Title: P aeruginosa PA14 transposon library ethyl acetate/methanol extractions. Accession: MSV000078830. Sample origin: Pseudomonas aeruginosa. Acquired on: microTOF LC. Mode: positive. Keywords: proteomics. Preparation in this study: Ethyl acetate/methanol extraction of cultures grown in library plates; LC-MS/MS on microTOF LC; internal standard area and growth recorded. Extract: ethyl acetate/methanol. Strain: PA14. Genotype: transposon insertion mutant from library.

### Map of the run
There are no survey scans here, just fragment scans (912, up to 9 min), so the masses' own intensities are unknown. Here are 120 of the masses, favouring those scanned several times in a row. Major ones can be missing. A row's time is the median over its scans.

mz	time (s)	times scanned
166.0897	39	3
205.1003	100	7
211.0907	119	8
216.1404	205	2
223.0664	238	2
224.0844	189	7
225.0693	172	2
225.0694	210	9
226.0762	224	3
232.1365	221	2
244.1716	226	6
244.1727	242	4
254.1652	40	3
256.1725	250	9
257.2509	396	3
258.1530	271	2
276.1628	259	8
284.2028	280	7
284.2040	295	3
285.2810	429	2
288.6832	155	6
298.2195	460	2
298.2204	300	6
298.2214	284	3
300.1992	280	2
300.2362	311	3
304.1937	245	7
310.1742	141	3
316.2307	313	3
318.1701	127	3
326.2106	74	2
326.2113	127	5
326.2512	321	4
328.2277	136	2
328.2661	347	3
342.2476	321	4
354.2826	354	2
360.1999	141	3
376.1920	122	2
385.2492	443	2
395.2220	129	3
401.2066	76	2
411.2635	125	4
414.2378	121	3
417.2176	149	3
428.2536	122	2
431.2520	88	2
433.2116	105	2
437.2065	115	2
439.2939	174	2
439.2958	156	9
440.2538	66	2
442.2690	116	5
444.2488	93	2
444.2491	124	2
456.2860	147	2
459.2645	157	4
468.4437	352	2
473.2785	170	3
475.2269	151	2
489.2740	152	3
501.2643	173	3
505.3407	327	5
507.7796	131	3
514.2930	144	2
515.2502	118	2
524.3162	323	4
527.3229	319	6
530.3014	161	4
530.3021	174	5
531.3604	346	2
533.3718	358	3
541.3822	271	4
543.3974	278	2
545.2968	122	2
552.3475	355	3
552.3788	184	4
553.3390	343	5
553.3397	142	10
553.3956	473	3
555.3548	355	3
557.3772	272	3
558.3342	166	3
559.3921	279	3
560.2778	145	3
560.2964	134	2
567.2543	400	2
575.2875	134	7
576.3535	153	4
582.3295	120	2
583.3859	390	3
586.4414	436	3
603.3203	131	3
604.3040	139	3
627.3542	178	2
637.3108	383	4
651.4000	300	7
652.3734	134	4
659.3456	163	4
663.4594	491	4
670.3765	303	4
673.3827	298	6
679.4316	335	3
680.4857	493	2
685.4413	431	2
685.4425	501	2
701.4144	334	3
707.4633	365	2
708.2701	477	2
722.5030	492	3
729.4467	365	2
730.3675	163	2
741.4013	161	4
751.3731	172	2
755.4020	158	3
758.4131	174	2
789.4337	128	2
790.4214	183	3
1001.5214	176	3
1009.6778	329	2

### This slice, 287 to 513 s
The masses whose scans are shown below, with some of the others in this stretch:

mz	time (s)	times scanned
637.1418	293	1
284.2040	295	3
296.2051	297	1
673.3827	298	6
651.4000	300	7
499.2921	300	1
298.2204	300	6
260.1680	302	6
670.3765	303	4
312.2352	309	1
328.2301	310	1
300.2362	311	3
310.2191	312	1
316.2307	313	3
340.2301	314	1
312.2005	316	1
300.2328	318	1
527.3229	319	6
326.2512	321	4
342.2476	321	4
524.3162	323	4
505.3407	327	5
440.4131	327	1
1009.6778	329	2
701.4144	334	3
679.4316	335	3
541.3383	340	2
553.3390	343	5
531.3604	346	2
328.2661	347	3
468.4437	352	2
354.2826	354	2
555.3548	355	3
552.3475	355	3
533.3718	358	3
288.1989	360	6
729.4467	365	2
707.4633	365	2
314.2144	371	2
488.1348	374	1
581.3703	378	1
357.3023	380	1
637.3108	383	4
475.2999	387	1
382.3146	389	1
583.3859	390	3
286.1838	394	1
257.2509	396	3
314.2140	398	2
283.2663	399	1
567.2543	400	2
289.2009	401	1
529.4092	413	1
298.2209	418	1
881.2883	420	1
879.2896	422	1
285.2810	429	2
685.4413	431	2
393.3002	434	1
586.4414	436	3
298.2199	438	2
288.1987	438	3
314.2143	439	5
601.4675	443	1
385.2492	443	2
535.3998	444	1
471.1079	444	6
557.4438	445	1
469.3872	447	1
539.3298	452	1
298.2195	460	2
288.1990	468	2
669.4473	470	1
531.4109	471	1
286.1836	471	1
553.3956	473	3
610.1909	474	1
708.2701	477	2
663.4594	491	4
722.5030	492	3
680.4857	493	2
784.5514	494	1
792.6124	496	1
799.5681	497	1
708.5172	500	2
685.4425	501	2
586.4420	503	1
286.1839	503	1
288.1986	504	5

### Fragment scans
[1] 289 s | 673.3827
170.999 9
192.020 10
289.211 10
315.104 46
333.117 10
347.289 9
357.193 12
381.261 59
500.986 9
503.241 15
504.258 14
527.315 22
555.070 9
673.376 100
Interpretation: Best ion formula, uncertain: C32H58NaO13+. Confidence 0.56.
Chance of each structure for C32H58O13 [M+Na]+: 39% Rha-Rha-C10-C10, CCCCCCCC(CC(=O)O)OC(=O)CC(CCCCCCC)OC1OC(C)C(O)C(O)C1OC1OC(C)C(O)C(O)C1O; 3% CCCCCCCC(CC(=O)O)OC(=O)CC(CCCCCCC)OC1OC(C)C(O)C(OC2OC(C)C(O)C(O)C2O)C1O; 58% something else
Fragment ions: 289.211 C17H30NaO2+; 347.289 C21H40NaO2+; 357.193 C18H29O7+; 503.241 C22H40NaO11+; 527.315 C26H48NaO9+; 673.376 precursor

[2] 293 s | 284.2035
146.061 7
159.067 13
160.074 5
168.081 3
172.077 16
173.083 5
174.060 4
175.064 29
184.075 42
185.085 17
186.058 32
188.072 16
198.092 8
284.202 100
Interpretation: Probably not a sample metabolite as such: calcium adduct ion, CaC13H30N3O+. Confidence 0.91.

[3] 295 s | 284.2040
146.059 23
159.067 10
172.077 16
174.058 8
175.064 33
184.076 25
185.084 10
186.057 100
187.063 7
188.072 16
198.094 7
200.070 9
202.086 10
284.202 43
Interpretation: Probably not a sample metabolite as such: calcium adduct ion, CaC13H30N3O+. Confidence 0.91.

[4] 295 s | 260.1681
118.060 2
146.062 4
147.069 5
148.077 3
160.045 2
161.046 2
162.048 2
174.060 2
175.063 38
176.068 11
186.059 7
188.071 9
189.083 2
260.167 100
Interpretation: Ion C16H22NO2+, likely [M+H]+ of C16H21NO2; structure open. Confidence 0.75.
Chance of each structure for C16H21NO2 [M+H]+: 24% 2-heptyl-3-hydroxy-4(1H)-Quinolone, CCCCCCCc1nc2ccccc2c(O)c1O; 76% something else
Fragment ions: 146.062 C9H8NO+; 148.077 C9H10NO+; 188.071 C11H10NO2+ loss of C5H12; 260.167 precursor

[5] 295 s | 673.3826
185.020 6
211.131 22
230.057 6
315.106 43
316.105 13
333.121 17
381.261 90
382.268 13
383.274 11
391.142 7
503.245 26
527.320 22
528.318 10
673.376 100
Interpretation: Tentatively Rha-Rha-C10-C10, CCCCCCCC(CC(=O)O)OC(=O)CC(CCCCCCC)OC1OC(C)C(O)C(O)C1OC1OC(C)C(O)C(O)C1O or a related isomer (C32H58O13, [M+Na]+). Confidence 0.62. Class: Fatty Acyls.
Fragment ions: 383.274 C20H40NaO5+; 391.142 C13H27O13+; 527.320 C26H48NaO9+; 673.376 precursor

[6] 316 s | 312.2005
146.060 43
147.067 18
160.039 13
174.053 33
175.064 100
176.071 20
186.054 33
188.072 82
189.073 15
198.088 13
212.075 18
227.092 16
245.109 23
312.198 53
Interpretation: Probably not a sample metabolite as such: calcium adduct ion, CaC16H34NS+. Confidence 0.58.

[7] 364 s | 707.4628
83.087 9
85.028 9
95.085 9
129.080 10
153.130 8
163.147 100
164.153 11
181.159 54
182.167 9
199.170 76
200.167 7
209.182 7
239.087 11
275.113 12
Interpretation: Best ion formula, uncertain: C36H67O13+. A better scan would help confirm this. Confidence 0.64.
Chance of each structure for C36H66O13 [M+H]+: 12% CCCCCCCCCC(CC(=O)O)OC(=O)CC(CCCCCCCCC)OC1OC(C)C(O)C(O)C1OC1OC(C)C(O)C(O)C1O; 88% something else
Fragment ions: 83.087 C6H11+; 85.028 C4H5O2+; 95.085 C7H11+; 163.147 C12H19+; 181.159 C12H21O+; 199.170 C12H23O2+; 239.087 C19H11+; 275.113 C12H19O7+

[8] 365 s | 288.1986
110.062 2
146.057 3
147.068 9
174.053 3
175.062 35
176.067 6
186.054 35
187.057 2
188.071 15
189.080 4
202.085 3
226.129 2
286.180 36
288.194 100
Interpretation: Probably not a sample metabolite as such: calcium adduct ion, CaC17H30N+. Confidence 0.56.

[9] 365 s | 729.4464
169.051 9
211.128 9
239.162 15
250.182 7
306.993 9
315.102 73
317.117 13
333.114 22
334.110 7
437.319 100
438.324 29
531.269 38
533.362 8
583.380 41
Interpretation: Best ion formula, uncertain: C36H66NaO13+. A better scan would help confirm this. Confidence 0.58.
Chance of each structure for C36H66O13 [M+Na]+: 26% CCCCCCCCCC(CC(=O)O)OC(=O)CC(CCCCCCCCC)OC1OC(C)C(O)C(O)C1OC1OC(C)C(O)C(O)C1O; 74% something else
Fragment ions: 169.051 C8H9O4+; 437.319 C24H46NaO5+; 583.380 C30H56NaO9+

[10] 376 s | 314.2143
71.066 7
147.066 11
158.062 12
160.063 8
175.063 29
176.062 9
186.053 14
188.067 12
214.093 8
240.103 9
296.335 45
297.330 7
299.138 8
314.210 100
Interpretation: Best ion formula, uncertain: C20H28NO2+. A better scan would help confirm this.

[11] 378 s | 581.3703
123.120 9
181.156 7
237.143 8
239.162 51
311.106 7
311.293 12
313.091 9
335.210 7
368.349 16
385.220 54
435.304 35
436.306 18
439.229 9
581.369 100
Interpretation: Ion C30H54NaO9+, likely [M+Na]+ of C30H54O9; structure open. A better scan would help confirm this. Confidence 0.84.
Chance of each structure for C30H54O9 [M+Na]+: 11% CCCCCCCC=CC(CC(=O)O)OC(=O)CC(CCCCCCCCC)OC1OC(C)C(O)C(O)C1O (in silico); 4% CCCCCCC=CCCCC(CC(=O)OC(CCCCCCC)CC(=O)O)OC1OC(C)C(O)C(O)C1O; 85% something else
Fragment ions: 181.156 C10H22NaO+; 311.293 C20H39O2+; 435.304 C24H44NaO5+; 439.229 C21H36NaO8+; 581.369 precursor

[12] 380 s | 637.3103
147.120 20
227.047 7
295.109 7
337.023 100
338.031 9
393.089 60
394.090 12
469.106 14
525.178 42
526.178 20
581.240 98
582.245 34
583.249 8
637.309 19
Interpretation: Best ion formula, uncertain: C33H51O8P2+. Confidence 0.58.
Chance of each structure for C33H50O8P2 [M+H]+: 47% CC(C)(C)c1ccc(OP2(=O)OCC3(CO2)COP(=O)(Oc2ccc(C(C)(C)C)cc2C(C)(C)C)OC3)c(C(C)(C)C)c1; 53% something else
Fragment ions: 393.089 C15H23O8P2+; 525.178 C25H35O8P2+; 581.240 C29H43O8P2+ loss of C4H8; 637.309 precursor

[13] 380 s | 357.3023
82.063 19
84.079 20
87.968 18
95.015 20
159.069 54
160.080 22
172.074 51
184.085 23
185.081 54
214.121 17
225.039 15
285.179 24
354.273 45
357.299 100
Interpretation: Best ion formula, uncertain: C24H38NO+. What was isolated is the M+1 isotope of that ion.

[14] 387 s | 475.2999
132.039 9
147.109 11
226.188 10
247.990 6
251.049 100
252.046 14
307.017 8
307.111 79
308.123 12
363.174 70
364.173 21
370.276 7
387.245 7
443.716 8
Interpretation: Ion C28H44O4P+, likely [M+H]+ of C28H43O4P; structure open.

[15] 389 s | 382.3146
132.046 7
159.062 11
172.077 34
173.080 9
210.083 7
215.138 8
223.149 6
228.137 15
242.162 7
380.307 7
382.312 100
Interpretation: Ion C26H40NO+, likely [M+H]+ of C26H39NO; structure open. Confidence 0.84. Class: Quinolines and derivatives. A better scan would help confirm this.
Chance of each structure for C26H39NO [M+H]+: 10% CCCCCCC=CCCCCCCCCCc1cc(=O)c2ccccc2[nH]1 (in silico); 90% something else
Fragment ions: 132.046 C8H6NO+; 172.077 C11H10NO+; 223.149 C17H19+; 228.137 C15H18NO+

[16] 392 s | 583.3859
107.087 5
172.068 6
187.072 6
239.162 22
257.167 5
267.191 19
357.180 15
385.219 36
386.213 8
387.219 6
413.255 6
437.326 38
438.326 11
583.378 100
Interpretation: Ion C30H56NaO9+, likely [M+Na]+ of C30H56O9; structure open. Confidence 0.87. Class: Fatty Acyls. A better scan would help confirm this.
Chance of each structure for C30H56O9 [M+Na]+: 40% CCCCCCCCCC(CC(=O)O)OC(=O)CC(CCCCCCCCC)OC1OC(C)C(O)C(O)C1O; 60% something else
Fragment ions: 107.087 C8H11+; 267.191 C14H28NaO3+; 583.378 precursor

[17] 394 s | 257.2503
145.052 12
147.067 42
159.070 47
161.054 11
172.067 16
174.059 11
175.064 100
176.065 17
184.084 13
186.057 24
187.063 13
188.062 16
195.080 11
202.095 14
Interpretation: Best ion formula, uncertain: C16H33O2+. A better scan would help confirm this. Some main peaks are unassigned, so the spectrum may be mixed.

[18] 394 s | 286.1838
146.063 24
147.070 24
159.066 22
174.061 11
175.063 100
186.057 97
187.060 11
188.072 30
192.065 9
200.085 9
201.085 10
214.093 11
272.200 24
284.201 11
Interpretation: Ion C18H24NO2+, likely [M+H]+ of C18H23NO2; structure open. Confidence 0.80. Class: Quinolines and derivatives. A better scan would help confirm this.
Fragment ions: 186.057 C11H8NO2+; 188.072 C11H10NO2+ loss of C7H14

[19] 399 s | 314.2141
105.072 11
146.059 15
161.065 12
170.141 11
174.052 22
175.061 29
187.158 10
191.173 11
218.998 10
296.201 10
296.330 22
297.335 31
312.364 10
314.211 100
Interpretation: Ion formula C20H28NO2+; adduct and structure open. A better scan would help confirm this.

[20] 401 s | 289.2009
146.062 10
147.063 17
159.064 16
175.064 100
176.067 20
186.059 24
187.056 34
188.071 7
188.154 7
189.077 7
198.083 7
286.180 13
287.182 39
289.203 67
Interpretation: Best ion formula, uncertain: C18H26NO2+. What was isolated is the M+1 isotope of that ion.

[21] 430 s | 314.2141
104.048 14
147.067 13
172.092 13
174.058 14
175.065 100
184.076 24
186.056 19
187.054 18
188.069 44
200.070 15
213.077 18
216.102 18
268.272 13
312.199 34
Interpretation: Best ion formula, uncertain: C20H28NO2+. Confidence 0.53. Class: Quinolines and derivatives.
Chance of each structure for C20H27NO2 [M+H]+: 21% 1-hydroxy-2-[(Z)-undec-4-enyl]quinolin-4-one, CCCCCCC=CCCCc1cc(=O)c2ccccc2n1O; 79% something else
Fragment ions: 104.048 C7H6N+; 184.076 C12H10NO+; 186.056 C11H8NO2+; 188.069 C11H10NO2+; 200.070 C12H10NO2+; 216.102 C13H14NO2+ loss of C7H14

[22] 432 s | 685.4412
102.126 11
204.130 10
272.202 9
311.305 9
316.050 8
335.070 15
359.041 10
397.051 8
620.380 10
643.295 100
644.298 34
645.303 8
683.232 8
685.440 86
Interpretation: Ion formula C42H63NaO4P+; adduct and structure open. This ion alone may not settle the call. Some main peaks are unassigned, so the spectrum may be mixed.

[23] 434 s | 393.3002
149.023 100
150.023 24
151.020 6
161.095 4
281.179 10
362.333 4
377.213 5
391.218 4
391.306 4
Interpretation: Best ion formula, uncertain: C22H42NaO4+. A better scan would help confirm this.

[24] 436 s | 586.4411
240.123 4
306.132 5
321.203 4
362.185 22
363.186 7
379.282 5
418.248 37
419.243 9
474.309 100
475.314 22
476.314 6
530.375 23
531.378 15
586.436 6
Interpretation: Ion C36H61NO3P+, likely [M+H]+ of C36H60NO3P; structure open. Confidence 0.77. Class: Benzene and substituted derivatives. A better scan would help confirm this.
Chance of each structure for C36H60NO3P [M+H]+: 9% CCCCN(CCCC)P(=O)(Oc1ccc(C(C)(C)C)cc1C(C)(C)C)Oc1ccc(C(C)(C)C)cc1C(C)(C)C (in silico); 3% CC(C)(C)c1cc(C(C)(C)C)c(OP(N)(=O)Oc2c(C(C)(C)C)cc(C(C)(C)C)cc2C(C)(C)C)c(C(C)(C)C)c1 (in silico); 88% something else
Fragment ions: 362.185 C20H29NO3P+; 418.248 C24H37NO3P+; 474.309 C28H45NO3P+; 530.375 C32H53NO3P+ loss of C4H8; 586.436 precursor

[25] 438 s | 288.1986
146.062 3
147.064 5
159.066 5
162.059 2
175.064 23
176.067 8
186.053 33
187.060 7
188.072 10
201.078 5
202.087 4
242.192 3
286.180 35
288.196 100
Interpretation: Probably not a sample metabolite as such: calcium adduct ion, CaC17H30N+. Confidence 0.56.

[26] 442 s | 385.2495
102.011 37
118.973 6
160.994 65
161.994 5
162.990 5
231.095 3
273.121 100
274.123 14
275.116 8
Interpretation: Ion C19H37N4S2+, likely [M+H]+ of C19H36N4S2; structure open. Confidence 0.71.
Chance of each structure for C19H36N4S2 [M+H]+: 10% 6-(dioctylamino)-1H-1,3,5-triazine-2,4-dithione, CCCCCCCCN(CCCCCCCC)c1nc(=S)[nH]c(=S)[nH]1; 6% 6-[bis(2-ethylhexyl)amino]-1H-1,3,5-triazine-2,4-dithione, CCCCC(CC)CN(CC(CC)CCCC)c1nc(=S)[nH]c(=S)[nH]1; 84% something else
Fragment ions: 118.973 C2H3N2S2+; 273.121 C11H21N4S2+

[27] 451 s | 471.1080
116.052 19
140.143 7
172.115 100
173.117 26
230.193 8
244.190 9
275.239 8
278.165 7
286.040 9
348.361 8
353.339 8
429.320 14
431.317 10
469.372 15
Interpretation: Ion formula C26H16N4NaO4+; adduct and structure open. This ion alone may not settle the call. Some main peaks are unassigned, so the spectrum may be mixed.

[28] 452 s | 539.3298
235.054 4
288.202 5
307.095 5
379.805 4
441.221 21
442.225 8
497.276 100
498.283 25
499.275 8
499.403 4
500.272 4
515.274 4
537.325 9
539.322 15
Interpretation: Ion C31H49NaO4P+, likely [M+Na]+ of C31H49O4P; structure open. Confidence 0.84. Class: Organic phosphoric acids and derivatives. This ion alone may not settle the call.
Fragment ions: 441.221 C24H35NaO4P+ loss of C7H14; 497.276 C28H43NaO4P+ loss of C3H6; 539.322 precursor

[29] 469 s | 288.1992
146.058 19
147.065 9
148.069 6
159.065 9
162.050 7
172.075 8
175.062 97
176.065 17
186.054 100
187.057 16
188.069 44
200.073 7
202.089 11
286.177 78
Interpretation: Ion formula C18H26NO2+; adduct and structure open.

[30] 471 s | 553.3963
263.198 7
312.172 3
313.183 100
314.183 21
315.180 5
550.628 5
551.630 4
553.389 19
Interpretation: Ion C30H58NaO5S+, likely [M+Na]+ of C30H58O5S; structure open. Confidence 0.71.
Chance of each structure for C30H58O5S [M+Na]+: 37% Didodecyl 3,3'-sulphinylbispropionate, CCCCCCCCCCCCOC(=O)CC[S+]([O-])CCC(=O)OCCCCCCCCCCCC; 63% something else

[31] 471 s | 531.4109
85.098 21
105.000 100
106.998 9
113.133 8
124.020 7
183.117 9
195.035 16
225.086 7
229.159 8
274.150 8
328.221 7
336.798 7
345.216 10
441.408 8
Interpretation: Appears at about the same time as scan 30, and the two masses fit one molecule, C30H58O5S, as [M+Na]+ there and [M+H]+ here. So this ion is probably C30H59O5S+.
Chance of each structure for C30H58O5S [M+H]+: 39% Didodecyl 3,3'-sulphinylbispropionate, CCCCCCCCCCCCOC(=O)CC[S+]([O-])CCC(=O)OCCCCCCCCCCCC; 5% CCCCCCCCCCCCOC(=O)CCSCC(O)C(=O)OCCCCCCCCCCCC; 56% something else
Fragment ions: 105.000 C3H5O2S+; 106.998 C2H3O5+; 113.133 C8H17+; 183.117 C14H15+; 229.159 C16H21O+; 441.408 C28H57OS+ loss of C2H2O4

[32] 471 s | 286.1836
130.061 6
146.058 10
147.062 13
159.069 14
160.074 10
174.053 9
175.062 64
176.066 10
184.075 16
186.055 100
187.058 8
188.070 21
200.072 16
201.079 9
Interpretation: Best ion formula, uncertain: C18H24NO2+. Confidence 0.58.
Chance of each structure for C18H23NO2 [M+H]+: 39% 1-hydroxy-2-(non-1-en-1-yl)quinolin-4-one, CCCCCCCC=Cc1cc(=O)c2ccccc2n1O; 61% something else
Fragment ions: 146.058 C9H8NO+; 160.074 C10H10NO+; 186.055 C11H8NO2+; 188.070 C11H10NO2+ loss of C7H14; 200.072 C12H10NO2+ loss of C6H14

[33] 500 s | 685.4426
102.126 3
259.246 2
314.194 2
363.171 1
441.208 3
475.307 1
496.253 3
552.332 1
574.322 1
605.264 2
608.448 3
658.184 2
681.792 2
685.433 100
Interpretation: Best ion formula, uncertain: C42H63NaO4P+. This ion alone may not settle the call.

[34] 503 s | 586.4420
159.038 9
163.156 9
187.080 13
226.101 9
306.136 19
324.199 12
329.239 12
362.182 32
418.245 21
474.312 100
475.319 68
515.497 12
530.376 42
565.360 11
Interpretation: Ion C36H61NO3P+, likely [M+H]+ of C36H60NO3P; structure open. Confidence 0.73. Class: Benzene and substituted derivatives. A better scan would help confirm this.
Fragment ions: 474.312 C28H45NO3P+; 530.376 C32H53NO3P+ loss of C4H8

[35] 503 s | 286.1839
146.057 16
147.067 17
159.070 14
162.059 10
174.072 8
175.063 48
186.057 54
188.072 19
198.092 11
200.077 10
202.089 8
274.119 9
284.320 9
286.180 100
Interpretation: Ion C18H24NO2+, likely [M+H]+ of C18H23NO2; structure open. Confidence 0.82. Class: Quinolines and derivatives. A better scan would help confirm this.
Fragment ions: 186.057 C11H8NO2+; 188.072 C11H10NO2+ loss of C7H14; 198.092 C13H12NO+ loss of C5H12O; 286.180 precursor

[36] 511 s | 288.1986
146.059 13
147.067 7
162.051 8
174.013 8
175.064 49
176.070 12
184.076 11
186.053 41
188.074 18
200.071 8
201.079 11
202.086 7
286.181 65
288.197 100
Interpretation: Probably not a sample metabolite as such: calcium adduct ion, CaC17H30N+. Confidence 0.56.

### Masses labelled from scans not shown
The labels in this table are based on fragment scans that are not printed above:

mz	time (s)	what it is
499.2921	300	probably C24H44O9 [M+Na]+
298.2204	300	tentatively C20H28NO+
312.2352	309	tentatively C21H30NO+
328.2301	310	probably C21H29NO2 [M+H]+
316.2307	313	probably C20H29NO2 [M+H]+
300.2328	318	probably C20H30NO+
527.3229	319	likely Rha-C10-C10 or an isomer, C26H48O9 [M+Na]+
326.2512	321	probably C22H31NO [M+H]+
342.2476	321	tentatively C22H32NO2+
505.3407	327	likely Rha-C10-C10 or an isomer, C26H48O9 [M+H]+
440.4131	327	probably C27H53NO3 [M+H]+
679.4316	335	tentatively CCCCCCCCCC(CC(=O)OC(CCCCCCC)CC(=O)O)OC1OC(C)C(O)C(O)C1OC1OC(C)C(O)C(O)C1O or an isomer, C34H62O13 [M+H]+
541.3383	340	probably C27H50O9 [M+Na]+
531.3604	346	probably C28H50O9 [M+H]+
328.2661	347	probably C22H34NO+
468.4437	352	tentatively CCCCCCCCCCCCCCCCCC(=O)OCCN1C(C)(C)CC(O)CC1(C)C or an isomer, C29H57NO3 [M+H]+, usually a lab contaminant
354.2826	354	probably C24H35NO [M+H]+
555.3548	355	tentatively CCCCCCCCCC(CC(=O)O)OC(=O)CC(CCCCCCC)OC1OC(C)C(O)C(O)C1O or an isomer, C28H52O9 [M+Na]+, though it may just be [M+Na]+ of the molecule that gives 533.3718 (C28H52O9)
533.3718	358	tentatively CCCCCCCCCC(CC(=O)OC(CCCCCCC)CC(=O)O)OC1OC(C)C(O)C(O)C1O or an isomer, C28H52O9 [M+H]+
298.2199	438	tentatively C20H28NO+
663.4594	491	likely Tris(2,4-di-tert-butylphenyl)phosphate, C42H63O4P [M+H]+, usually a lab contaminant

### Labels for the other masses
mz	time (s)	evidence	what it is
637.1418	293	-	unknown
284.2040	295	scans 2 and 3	probably a calcium adduct ion
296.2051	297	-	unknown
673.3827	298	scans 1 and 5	tentatively Rha-Rha-C10-C10 or an isomer, C32H58O13 [M+Na]+
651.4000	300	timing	probably [M+H]+ of the molecule that gives 673.3827 (tentatively Rha-Rha-C10-C10 or an isomer)
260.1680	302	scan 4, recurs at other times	probably C16H21NO2 [M+H]+ (perhaps background, or a peak's tail)
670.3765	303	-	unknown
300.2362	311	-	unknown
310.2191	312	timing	probably [M+H-H2O]+ of the molecule that gives 328.2301 (C21H29NO2)
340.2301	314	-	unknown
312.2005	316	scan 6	probably a calcium adduct ion
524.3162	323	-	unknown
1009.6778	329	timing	probably [2M+H]+ of the molecule that gives 505.3407 (likely Rha-C10-C10 or an isomer)
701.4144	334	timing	probably [M+Na]+ of the molecule that gives 679.4316 (C34H62O13)
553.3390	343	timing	probably [M+Na]+ of the molecule that gives 531.3604 (C28H50O9)
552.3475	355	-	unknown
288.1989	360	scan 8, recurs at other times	probably a calcium adduct ion (perhaps background, or a peak's tail)
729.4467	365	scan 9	tentatively C36H66NaO13+
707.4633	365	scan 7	tentatively C36H67O13+
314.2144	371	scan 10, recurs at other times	tentatively C20H28NO2+ (perhaps background, or a peak's tail)
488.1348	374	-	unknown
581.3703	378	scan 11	probably C30H54O9 [M+Na]+
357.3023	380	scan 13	perhaps an isotope peak of C24H38NO+
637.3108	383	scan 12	tentatively C33H51O8P2+
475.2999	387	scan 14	probably C28H43O4P [M+H]+
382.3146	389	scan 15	probably C26H39NO [M+H]+
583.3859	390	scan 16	probably C30H56O9 [M+Na]+
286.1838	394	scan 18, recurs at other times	probably C18H23NO2 [M+H]+ (perhaps background, or a peak's tail)
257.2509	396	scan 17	tentatively C16H33O2+ (the spectrum may be mixed)
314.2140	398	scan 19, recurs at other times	probably C20H28NO2+ (perhaps background, or a peak's tail)
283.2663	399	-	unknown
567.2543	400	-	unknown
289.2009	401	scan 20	perhaps an isotope peak of C18H26NO2+
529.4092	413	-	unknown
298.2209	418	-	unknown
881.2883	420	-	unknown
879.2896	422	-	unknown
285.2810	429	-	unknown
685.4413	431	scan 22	probably C42H63NaO4P+ (the spectrum may be mixed)
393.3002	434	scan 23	tentatively C22H42NaO4+
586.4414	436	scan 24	probably C36H60NO3P [M+H]+
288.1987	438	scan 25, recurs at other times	probably a calcium adduct ion (perhaps background, or a peak's tail)
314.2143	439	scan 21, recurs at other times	tentatively C20H28NO2+ (perhaps background, or a peak's tail)
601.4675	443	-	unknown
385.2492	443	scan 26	probably C19H36N4S2 [M+H]+
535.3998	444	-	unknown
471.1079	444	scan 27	probably C26H16N4NaO4+ (the spectrum may be mixed)
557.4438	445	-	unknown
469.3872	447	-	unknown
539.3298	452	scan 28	probably C31H49O4P [M+Na]+
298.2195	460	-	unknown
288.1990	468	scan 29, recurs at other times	probably C18H26NO2+ (perhaps background, or a peak's tail)
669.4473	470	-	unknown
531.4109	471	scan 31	probably C30H58O5S [M+H]+
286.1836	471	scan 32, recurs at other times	tentatively C18H24NO2+ (perhaps background, or a peak's tail)
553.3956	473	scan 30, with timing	probably [M+Na]+ of the molecule that gives 531.4109 (C30H58O5S)
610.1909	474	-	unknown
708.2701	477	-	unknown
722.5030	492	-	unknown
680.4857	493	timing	probably [M+NH4]+ of the molecule that gives 663.4594 (likely Tris(2,4-di-tert-butylphenyl)phosphate), usually a lab contaminant
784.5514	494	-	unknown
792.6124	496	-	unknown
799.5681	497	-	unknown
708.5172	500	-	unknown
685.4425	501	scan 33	tentatively C42H63NaO4P+
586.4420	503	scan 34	probably C36H60NO3P [M+H]+
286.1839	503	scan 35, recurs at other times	probably C18H23NO2 [M+H]+ (perhaps background, or a peak's tail)
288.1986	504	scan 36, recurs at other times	probably a calcium adduct ion (perhaps background, or a peak's tail)

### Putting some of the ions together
- At 298 s, 2 masses probably come from one molecule, tentatively Rha-Rha-C10-C10 or an isomer (C32H58O13): 673.3827 [M+Na]+ and 651.4000 [M+H]+.
- At 310 s, 2 masses probably come from one molecule, C21H29NO2: 328.2301 [M+H]+ and 310.2191 [M+H-H2O]+.
- At 327 s, 2 masses probably come from one molecule, likely Rha-C10-C10 or an isomer (C26H48O9): 505.3407 [M+H]+ and 1009.6778 [2M+H]+.
- At 335 s, 2 masses probably come from one molecule, tentatively CCCCCCCCCC(CC(=O)OC(CCCCCCC)CC(=O)O)OC1OC(C)C(O)C(O)C1OC1OC(C)C(O)C(O)C1O or an isomer (C34H62O13): 679.4316 [M+H]+ and 701.4144 [M+Na]+.
- At 346 s, 2 masses probably come from one molecule, C28H50O9: 531.3604 [M+H]+ and 553.3390 [M+Na]+.
- At 471 s, 2 masses probably come from one molecule, C30H58O5S: 531.4109 [M+H]+ and 553.3956 [M+Na]+.
- At 491 s, 2 masses probably come from one molecule, likely Tris(2,4-di-tert-butylphenyl)phosphate (C42H63O4P), usually a lab contaminant: 663.4594 [M+H]+ and 680.4857 [M+NH4]+.